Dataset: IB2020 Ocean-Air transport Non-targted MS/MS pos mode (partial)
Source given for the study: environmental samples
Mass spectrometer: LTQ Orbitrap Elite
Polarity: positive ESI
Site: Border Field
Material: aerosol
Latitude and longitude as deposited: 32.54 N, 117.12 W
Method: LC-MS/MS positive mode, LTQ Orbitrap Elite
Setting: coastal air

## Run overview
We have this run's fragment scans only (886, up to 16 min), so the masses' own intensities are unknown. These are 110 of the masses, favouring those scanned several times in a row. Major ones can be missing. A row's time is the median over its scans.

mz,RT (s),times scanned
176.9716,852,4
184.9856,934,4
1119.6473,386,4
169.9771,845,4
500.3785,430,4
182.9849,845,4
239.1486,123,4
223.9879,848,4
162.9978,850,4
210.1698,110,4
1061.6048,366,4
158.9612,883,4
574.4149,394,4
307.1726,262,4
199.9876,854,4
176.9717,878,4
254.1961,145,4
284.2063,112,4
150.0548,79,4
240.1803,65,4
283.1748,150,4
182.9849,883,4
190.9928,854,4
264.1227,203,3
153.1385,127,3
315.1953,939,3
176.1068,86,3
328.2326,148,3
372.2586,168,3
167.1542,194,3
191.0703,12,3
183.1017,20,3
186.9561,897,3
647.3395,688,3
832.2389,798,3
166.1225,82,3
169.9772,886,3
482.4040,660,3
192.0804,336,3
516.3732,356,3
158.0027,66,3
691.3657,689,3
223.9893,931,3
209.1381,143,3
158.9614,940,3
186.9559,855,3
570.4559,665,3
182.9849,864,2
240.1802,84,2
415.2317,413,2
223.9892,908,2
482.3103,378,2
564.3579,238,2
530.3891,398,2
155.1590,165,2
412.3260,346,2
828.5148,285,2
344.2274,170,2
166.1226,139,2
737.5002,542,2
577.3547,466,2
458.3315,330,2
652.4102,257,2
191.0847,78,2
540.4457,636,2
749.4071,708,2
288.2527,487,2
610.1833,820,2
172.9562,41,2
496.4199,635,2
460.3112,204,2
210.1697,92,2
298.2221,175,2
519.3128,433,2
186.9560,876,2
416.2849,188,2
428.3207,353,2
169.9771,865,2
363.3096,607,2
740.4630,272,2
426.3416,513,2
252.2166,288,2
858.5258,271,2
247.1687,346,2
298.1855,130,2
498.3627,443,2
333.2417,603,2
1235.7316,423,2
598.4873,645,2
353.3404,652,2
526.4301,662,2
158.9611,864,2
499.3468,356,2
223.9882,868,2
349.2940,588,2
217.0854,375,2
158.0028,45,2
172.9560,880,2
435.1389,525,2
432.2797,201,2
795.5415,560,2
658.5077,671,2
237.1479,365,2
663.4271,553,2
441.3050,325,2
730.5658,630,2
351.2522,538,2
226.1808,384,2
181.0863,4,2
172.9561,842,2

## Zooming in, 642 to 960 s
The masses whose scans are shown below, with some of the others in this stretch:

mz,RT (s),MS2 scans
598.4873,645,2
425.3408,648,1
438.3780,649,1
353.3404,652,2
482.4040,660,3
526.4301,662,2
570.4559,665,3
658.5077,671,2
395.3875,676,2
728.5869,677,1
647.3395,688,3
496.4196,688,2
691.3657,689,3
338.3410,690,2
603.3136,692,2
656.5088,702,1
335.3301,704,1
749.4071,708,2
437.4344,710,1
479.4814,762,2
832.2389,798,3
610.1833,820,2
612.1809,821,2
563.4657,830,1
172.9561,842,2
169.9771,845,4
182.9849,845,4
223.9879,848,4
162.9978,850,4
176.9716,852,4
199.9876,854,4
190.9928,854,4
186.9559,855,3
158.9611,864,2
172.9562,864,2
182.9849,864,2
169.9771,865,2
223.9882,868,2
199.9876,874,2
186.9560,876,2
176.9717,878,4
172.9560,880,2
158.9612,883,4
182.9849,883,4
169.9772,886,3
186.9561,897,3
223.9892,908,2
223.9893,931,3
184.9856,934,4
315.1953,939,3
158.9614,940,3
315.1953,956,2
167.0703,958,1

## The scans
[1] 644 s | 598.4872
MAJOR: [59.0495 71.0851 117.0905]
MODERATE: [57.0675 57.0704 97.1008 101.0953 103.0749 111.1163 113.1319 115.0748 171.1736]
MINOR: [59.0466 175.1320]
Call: Ion C31H68NO9+, likely [M+NH4]+ of C31H64O9; structure open.
Peak assignments: 57.0704 C4H9+; 59.0495 C3H7O+; 71.0851 C5H11+; 97.1008 C7H13+; 101.0953 C6H13O+; 103.0749 C5H11O2+; 111.1163 C8H15+; 113.1319 C8H17+; 115.0748 C6H11O2+; 117.0905 C6H13O2+; 171.1736 C11H23O+; 175.1320 C9H19O3+

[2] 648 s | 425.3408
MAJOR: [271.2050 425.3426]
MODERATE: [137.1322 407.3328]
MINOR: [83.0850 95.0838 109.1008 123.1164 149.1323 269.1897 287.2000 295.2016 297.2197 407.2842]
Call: Composition C29H45O2+; not identified further.
Peak assignments: 83.0850 C6H11+; 109.1008 C8H13+; 123.1164 C9H15+; 137.1322 C10H17+; 269.1897 C19H25O+; 271.2050 C19H27O+; 287.2000 C19H27O2+; 297.2197 C21H29O+; 425.3426 C29H45O2+ precursor

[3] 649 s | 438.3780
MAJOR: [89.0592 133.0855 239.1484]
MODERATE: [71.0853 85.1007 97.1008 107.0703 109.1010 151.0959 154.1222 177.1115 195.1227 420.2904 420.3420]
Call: Ion C23H52NO6+, likely [M+NH4]+ of C23H48O6; structure open.
Peak assignments: 71.0853 C5H11+; 85.1007 C6H13+; 97.1008 C7H13+; 107.0703 C4H11O3+; 109.1010 C8H13+; 151.0959 C6H15O4+; 154.1222 C9H16NO+; 195.1227 C8H19O5+; 239.1484 C10H23O6+
Chance of each structure for C23H48O6 [M+NH4]+: 2-[2-[2-[2-(2-tridecoxyethoxy)ethoxy]ethoxy]ethoxy]ethanol, CCCCCCCCCCCCCOCCOCCOCCOCCOCCO (0.22); CCCCCCCCCCCC(C)OCCOCCOCCOCCOCCO (in silico) (0.05); not listed (0.73)

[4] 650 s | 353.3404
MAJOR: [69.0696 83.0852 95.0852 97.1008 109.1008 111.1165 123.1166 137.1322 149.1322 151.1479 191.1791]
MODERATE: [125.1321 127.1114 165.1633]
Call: Ion C23H45O2+, likely [M+H]+ of C23H44O2; structure open.
Peak assignments: 69.0696 C5H9+; 83.0852 C6H11+; 95.0852 C7H11+; 97.1008 C7H13+; 109.1008 C8H13+; 111.1165 C8H15+; 123.1166 C9H15+; 125.1321 C9H17+; 127.1114 C8H15O+; 137.1322 C10H17+; 149.1322 C11H17+; 151.1479 C11H19+; 165.1633 C12H21+; 191.1791 C14H23+

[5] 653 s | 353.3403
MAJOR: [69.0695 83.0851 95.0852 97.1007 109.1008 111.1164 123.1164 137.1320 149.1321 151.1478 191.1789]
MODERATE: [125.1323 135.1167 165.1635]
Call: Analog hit: FA 22:1 | [M+H]+ | delta +14.0157 | +CH2. (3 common, 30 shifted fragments) So [M+H]+ of C23H44O2. Likely change: one more CH2 (methylated form or homolog). Treat the relationship as a lead only.
Peak assignments: 69.0695 C5H9+; 83.0851 C6H11+; 95.0852 C7H11+; 97.1007 C7H13+; 109.1008 C8H13+; 111.1164 C8H15+; 123.1164 C9H15+; 125.1323 C9H17+; 135.1167 C10H15+; 137.1320 C10H17+; 149.1321 C11H17+; 151.1478 C11H19+; 165.1635 C12H21+; 191.1789 C14H23+

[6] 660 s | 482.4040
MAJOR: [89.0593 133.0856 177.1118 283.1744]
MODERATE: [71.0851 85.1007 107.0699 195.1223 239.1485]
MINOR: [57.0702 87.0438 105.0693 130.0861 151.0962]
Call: Ion C25H56NO7+, likely [M+NH4]+ of C25H52O7; structure open.
Peak assignments: 71.0851 C5H11+; 85.1007 C6H13+; 105.0693 C8H9+; 107.0699 C4H11O3+; 151.0962 C6H15O4+; 195.1223 C8H19O5+; 239.1485 C10H23O6+; 283.1744 C12H27O7+
Chance of each structure for C25H52O7 [M+NH4]+: CCCCCCCCCCCCCOCCOCCOCCOCCOCCOCCO (0.27); CCCCCCCCCCCC(C)OCCOCCOCCOCCOCCOCCO (in silico) (0.08); not listed (0.65)

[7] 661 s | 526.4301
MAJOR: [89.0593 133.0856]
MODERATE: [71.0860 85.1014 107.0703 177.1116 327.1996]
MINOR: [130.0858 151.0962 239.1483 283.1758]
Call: Ion C27H60NO8+, likely [M+NH4]+ of C27H56O8; structure open. Likely class: Organooxygen compounds.
Peak assignments: 71.0860 C5H11+; 85.1014 C6H13+; 107.0703 C4H11O3+; 327.1996 C14H31O8+
Chance of each structure for C27H56O8 [M+NH4]+: CCCCCCCCCCCCCOCCOCCOCCOCCOCCOCCOCCO (0.19); CCCCCCCCCCCC(C)OCCOCCOCCOCCOCCOCCOCCO (in silico) (0.10); not listed (0.71)

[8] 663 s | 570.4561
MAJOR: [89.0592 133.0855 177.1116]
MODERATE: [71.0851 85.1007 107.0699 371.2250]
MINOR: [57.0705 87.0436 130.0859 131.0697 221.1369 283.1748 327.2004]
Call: Level 3: related to the [M+NH4]+ ion of Polidocanol, CCCCCCCCCCCCOCCOCCOCCOCCOCCOCCOCCOCCOCCO, with -CH2O (-30.0106 Da). (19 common, 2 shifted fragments) Ion C29H64NO9+, neutral C29H60O9. The scaffold is a hypothesis.
Peak assignments: 57.0705 C4H9+; 71.0851 C5H11+; 85.1007 C6H13+; 87.0436 C4H7O2+; 89.0592 C4H9O2+; 107.0699 C4H11O3+; 131.0697 C6H11O3+; 133.0855 C6H13O3+; 177.1116 C8H17O4+; 221.1369 C10H21O5+; 283.1748 C12H27O7+; 327.2004 C14H31O8+

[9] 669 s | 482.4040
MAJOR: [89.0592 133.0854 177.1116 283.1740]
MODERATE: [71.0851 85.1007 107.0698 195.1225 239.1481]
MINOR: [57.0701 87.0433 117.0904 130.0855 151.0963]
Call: Ion C25H56NO7+, likely [M+NH4]+ of C25H52O7; structure open.
Peak assignments: 57.0701 C4H9+; 71.0851 C5H11+; 85.1007 C6H13+; 107.0698 C4H11O3+; 195.1225 C8H19O5+; 239.1481 C10H23O6+; 283.1740 C12H27O7+
Chance of each structure for C25H52O7 [M+NH4]+: CCCCCCCCCCCCCOCCOCCOCCOCCOCCOCCO (0.27); CCCCCCCCCCCC(C)OCCOCCOCCOCCOCCOCCO (in silico) (0.08); not listed (0.65)

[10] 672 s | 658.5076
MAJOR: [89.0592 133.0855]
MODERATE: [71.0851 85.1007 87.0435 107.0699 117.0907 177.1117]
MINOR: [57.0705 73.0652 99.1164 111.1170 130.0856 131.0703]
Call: [M+NH4]+ of C33H68O11; a weak lead is C13-Alcohol-10-ethoxylate, CCCCCCCCCCCCCOCCOCCOCCOCCOCCOCCOCCOCCOCCOCCO or something close to it. Likely class: Organooxygen compounds.
Peak assignments: 57.0705 C4H9+; 71.0851 C5H11+; 73.0652 C4H9O+; 85.1007 C6H13+; 87.0435 C4H7O2+; 89.0592 C4H9O2+; 107.0699 C4H11O3+; 117.0907 C6H13O2+; 133.0855 C6H13O3+; 177.1117 C8H17O4+
Chance of each structure for C33H68O11 [M+NH4]+: C13-Alcohol-10-ethoxylate, CCCCCCCCCCCCCOCCOCCOCCOCCOCCOCCOCCOCCOCCOCCO (0.21); CC(C)CCCCCCCCCCOCCOCCOCCOCCOCCOCCOCCOCCOCCOCCO (0.04); not listed (0.75)

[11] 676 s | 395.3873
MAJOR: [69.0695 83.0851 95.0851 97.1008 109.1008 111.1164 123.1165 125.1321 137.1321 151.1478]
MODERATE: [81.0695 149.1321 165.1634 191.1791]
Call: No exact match. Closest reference: FA 22:1 ([M+H]+ 339.3258), shifted by +56.0626 (+C4H8). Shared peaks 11, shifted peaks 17. So [M+H]+ of C26H50O2. Reads as C4H8 more (longer chain). Treat the relationship as a lead only.
Peak assignments: 69.0695 C5H9+; 81.0695 C6H9+; 83.0851 C6H11+; 95.0851 C7H11+; 97.1008 C7H13+; 109.1008 C8H13+; 111.1164 C8H15+; 123.1165 C9H15+; 125.1321 C9H17+; 137.1321 C10H17+; 149.1321 C11H17+; 151.1478 C11H19+; 165.1634 C12H21+; 191.1791 C14H23+

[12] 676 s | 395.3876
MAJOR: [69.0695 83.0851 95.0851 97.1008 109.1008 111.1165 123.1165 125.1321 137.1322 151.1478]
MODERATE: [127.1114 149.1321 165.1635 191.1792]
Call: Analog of FA 22:1; mass difference +56.0626, +C4H8. (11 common, 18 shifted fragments) Likely C26H50O2, observed as [M+H]+. Probably C4H8 more (longer chain); the site is not known. The scaffold is a hypothesis.
Peak assignments: 69.0695 C5H9+; 83.0851 C6H11+; 95.0851 C7H11+; 97.1008 C7H13+; 109.1008 C8H13+; 111.1165 C8H15+; 123.1165 C9H15+; 125.1321 C9H17+; 127.1114 C8H15O+; 137.1322 C10H17+; 149.1321 C11H17+; 151.1478 C11H19+; 165.1635 C12H21+; 191.1792 C14H23+

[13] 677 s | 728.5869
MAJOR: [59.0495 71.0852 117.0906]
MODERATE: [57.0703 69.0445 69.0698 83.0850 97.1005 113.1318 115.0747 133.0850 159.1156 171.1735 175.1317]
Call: Ion C38H82NO11+, likely [M+NH4]+ of C38H78O11; structure open. Likely class: Organooxygen compounds.
Peak assignments: 57.0703 C4H9+; 59.0495 C3H7O+; 69.0698 C5H9+; 71.0852 C5H11+; 83.0850 C6H11+; 97.1005 C7H13+; 113.1318 C8H17+; 115.0747 C6H11O2+; 117.0906 C6H13O2+; 159.1156 C12H15+; 171.1735 C11H23O+; 175.1317 C9H19O3+
Chance of each structure for C38H78O11 [M+NH4]+: CCCCCCCCOC(C)COC(C)COC(C)COC(C)COC(C)COC(C)COC(C)COC(C)COC(C)COC(C)CO (0.14); CCCCCCCCOCC(C)OCC(C)OCC(C)OCC(C)OCC(C)OCC(C)OCC(C)OCC(C)OCC(C)OCC(C)O (in silico) (0.09); not listed (0.77)

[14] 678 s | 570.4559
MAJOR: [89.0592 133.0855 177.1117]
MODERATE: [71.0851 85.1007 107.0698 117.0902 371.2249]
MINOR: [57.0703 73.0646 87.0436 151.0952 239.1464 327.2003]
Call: Ion C29H64NO9+, likely [M+NH4]+ of C29H60O9; structure open.
Peak assignments: 57.0703 C4H9+; 71.0851 C5H11+; 85.1007 C6H13+; 89.0592 C4H9O2+; 107.0698 C4H11O3+; 117.0902 C6H13O2+; 133.0855 C6H13O3+; 177.1117 C8H17O4+
Chance of each structure for C29H60O9 [M+NH4]+: CCCCCCCCCCCC(C)OCCOCCOCCOCCOCCOCCOCCOCCO (0.26); CCCCCCCCCCCCCOCCOCCOCCOCCOCCOCCOCCOCCO (0.14); CCCCCCCCCCC(CC)OCCOCCOCCOCCOCCOCCOCCOCCO (in silico) (0.04); CCCCCCC(CCCCCC)OCCOCCOCCOCCOCCOCCOCCOCCO (in silico) (0.03); not listed (0.53)

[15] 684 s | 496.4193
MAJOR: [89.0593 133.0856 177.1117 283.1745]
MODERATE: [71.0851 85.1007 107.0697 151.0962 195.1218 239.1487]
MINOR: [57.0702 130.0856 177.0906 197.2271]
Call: Ion C26H58NO7+, likely [M+NH4]+ of C26H54O7; structure open.
Peak assignments: 71.0851 C5H11+; 85.1007 C6H13+; 107.0697 C4H11O3+; 151.0962 C6H15O4+; 195.1218 C8H19O5+; 239.1487 C10H23O6+; 283.1745 C12H27O7+

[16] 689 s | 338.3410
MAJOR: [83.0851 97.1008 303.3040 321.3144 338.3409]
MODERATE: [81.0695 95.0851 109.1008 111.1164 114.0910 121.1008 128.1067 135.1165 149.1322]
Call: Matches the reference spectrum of FA 22:1 amide: C22H43NO, ion [M+H]+.
Peak assignments: 81.0695 C6H9+; 83.0851 C6H11+; 95.0851 C7H11+; 97.1008 C7H13+; 109.1008 C8H13+; 111.1164 C8H15+; 114.0910 C6H12NO+; 121.1008 C9H13+; 128.1067 C7H14NO+; 135.1165 C10H15+; 149.1322 C11H17+; 303.3040 C22H39+ (loss of H2O + NH3); 321.3144 C22H41O+ (loss of NH3); 338.3409 C22H44NO+ precursor

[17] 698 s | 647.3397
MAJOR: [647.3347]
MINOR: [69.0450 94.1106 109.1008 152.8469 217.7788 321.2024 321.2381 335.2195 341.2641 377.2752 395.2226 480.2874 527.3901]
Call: Low-mass fragments fit 109.1008 C8H13+, 69.0450 C3H5N2+.

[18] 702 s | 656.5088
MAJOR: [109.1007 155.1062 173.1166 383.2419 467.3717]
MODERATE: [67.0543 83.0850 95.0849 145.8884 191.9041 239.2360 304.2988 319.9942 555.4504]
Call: Best ion formula, uncertain: C37H70NO8+.
Peak assignments: 67.0543 C5H7+; 83.0850 C6H11+; 95.0849 C7H11+; 109.1007 C8H13+; 155.1062 C9H15O2+; 173.1166 C9H17O3+; 239.2360 C16H31O+; 304.2988 C21H38N+; 383.2419 C21H35O6+; 467.3717 C28H51O5+

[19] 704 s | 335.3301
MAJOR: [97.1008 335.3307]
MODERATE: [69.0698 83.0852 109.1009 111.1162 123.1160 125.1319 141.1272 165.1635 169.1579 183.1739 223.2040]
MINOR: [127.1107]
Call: Composition C23H43O+; not identified further.
Peak assignments: 69.0698 C5H9+; 83.0852 C6H11+; 97.1008 C7H13+; 109.1009 C8H13+; 111.1162 C8H15+; 123.1160 C9H15+; 125.1319 C9H17+; 127.1107 C8H15O+; 141.1272 C9H17O+; 165.1635 C12H21+; 169.1579 C11H21O+; 183.1739 C12H23O+; 223.2040 C15H27O+; 335.3307 C23H43O+ precursor

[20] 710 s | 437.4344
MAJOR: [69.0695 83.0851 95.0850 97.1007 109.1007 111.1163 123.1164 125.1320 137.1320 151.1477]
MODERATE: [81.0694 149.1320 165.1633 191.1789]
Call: Composition C29H57O2+; not identified further.
Peak assignments: 69.0695 C5H9+; 81.0694 C6H9+; 83.0851 C6H11+; 95.0850 C7H11+; 97.1007 C7H13+; 109.1007 C8H13+; 111.1163 C8H15+; 123.1164 C9H15+; 125.1320 C9H17+; 137.1320 C10H17+; 149.1320 C11H17+; 151.1477 C11H19+; 165.1633 C12H21+; 191.1789 C14H23+

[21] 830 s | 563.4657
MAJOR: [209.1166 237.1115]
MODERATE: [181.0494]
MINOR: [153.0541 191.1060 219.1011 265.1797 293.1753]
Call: Composition C35H63O5+; not identified further.
Peak assignments: 181.0494 C9H9O4+; 209.1166 C12H17O3+; 219.1011 C13H15O3+; 237.1115 C13H17O4+

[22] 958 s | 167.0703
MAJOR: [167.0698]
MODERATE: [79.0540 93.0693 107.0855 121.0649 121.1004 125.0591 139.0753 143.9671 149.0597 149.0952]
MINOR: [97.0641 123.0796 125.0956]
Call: Ion C9H11O3+, likely [M+H]+ of C9H10O3; structure open.
Peak assignments: 79.0540 C6H7+ (loss of C3H4O3); 93.0693 C7H9+ (loss of C2H2O3); 97.0641 C6H9O+ (loss of C3H2O2); 121.0649 C8H9O+ (loss of CH2O2); 123.0796 C8H11O+ (loss of CO2); 125.0591 C7H9O2+ (loss of C2H2O); 139.0753 C8H11O2+ (loss of CO); 149.0597 C9H9O2+ (loss of H2O); 167.0698 C9H11O3+ precursor
Chance of each structure for C9H10O3 [M+H]+: 3-(4-hydroxyphenyl)propionic acid, O=C(O)CCc1ccc(O)cc1 (0.08); 2-(4-hydroxyphenyl)propionic acid, CC(C(=O)O)c1ccc(O)cc1 (0.05); Paeonol, COc1ccc(C(C)=O)c(O)c1 (0.03); not listed (0.84)

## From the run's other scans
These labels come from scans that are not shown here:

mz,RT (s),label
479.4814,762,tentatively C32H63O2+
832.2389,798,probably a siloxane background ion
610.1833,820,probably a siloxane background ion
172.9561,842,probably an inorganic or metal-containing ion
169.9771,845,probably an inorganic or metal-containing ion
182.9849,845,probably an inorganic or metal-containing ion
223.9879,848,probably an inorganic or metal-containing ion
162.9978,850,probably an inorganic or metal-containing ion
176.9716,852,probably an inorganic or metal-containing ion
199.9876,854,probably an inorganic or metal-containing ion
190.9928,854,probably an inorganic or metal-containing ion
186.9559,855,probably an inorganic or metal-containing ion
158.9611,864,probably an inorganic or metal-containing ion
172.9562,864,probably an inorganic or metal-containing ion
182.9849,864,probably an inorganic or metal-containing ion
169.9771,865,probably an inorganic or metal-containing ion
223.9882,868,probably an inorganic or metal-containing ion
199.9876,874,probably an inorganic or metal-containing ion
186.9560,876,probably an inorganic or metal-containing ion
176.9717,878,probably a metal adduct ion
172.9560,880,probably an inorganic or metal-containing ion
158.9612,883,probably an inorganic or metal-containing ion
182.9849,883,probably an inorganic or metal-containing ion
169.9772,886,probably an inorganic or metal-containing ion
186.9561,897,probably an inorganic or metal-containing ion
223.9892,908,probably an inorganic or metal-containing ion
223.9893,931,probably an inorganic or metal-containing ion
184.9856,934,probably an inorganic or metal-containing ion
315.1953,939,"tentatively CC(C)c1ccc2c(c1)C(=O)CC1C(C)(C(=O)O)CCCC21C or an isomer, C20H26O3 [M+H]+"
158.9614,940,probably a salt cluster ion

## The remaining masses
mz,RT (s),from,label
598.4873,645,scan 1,probably C31H64O9 [M+NH4]+
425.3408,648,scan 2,C29H45O2+
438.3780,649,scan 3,probably C23H48O6 [M+NH4]+
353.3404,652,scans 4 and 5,probably C23H44O2 [M+H]+
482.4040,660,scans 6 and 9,probably C25H52O7 [M+NH4]+
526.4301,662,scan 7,probably C27H56O8 [M+NH4]+
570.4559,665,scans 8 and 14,probably C29H60O9 [M+NH4]+
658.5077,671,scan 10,"tentatively C13-Alcohol-10-ethoxylate or an isomer, C33H68O11 [M+NH4]+, usually a lab contaminant"
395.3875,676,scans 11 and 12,probably C26H50O2 [M+H]+
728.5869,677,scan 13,probably C38H78O11 [M+NH4]+
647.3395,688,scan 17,unlabelled
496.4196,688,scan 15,probably C26H54O7 [M+NH4]+
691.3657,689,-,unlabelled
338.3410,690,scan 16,"putatively FA 22:1 amide, C22H43NO [M+H]+, usually a lab contaminant"
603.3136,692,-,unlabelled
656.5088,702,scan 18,tentatively C37H70NO8+
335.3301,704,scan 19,C23H43O+
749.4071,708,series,"probably an ethoxylated polymer, one of a series with steps of C2H4O"
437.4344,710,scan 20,C29H57O2+
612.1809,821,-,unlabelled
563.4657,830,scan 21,C35H63O5+
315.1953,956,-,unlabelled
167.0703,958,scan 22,probably C9H10O3 [M+H]+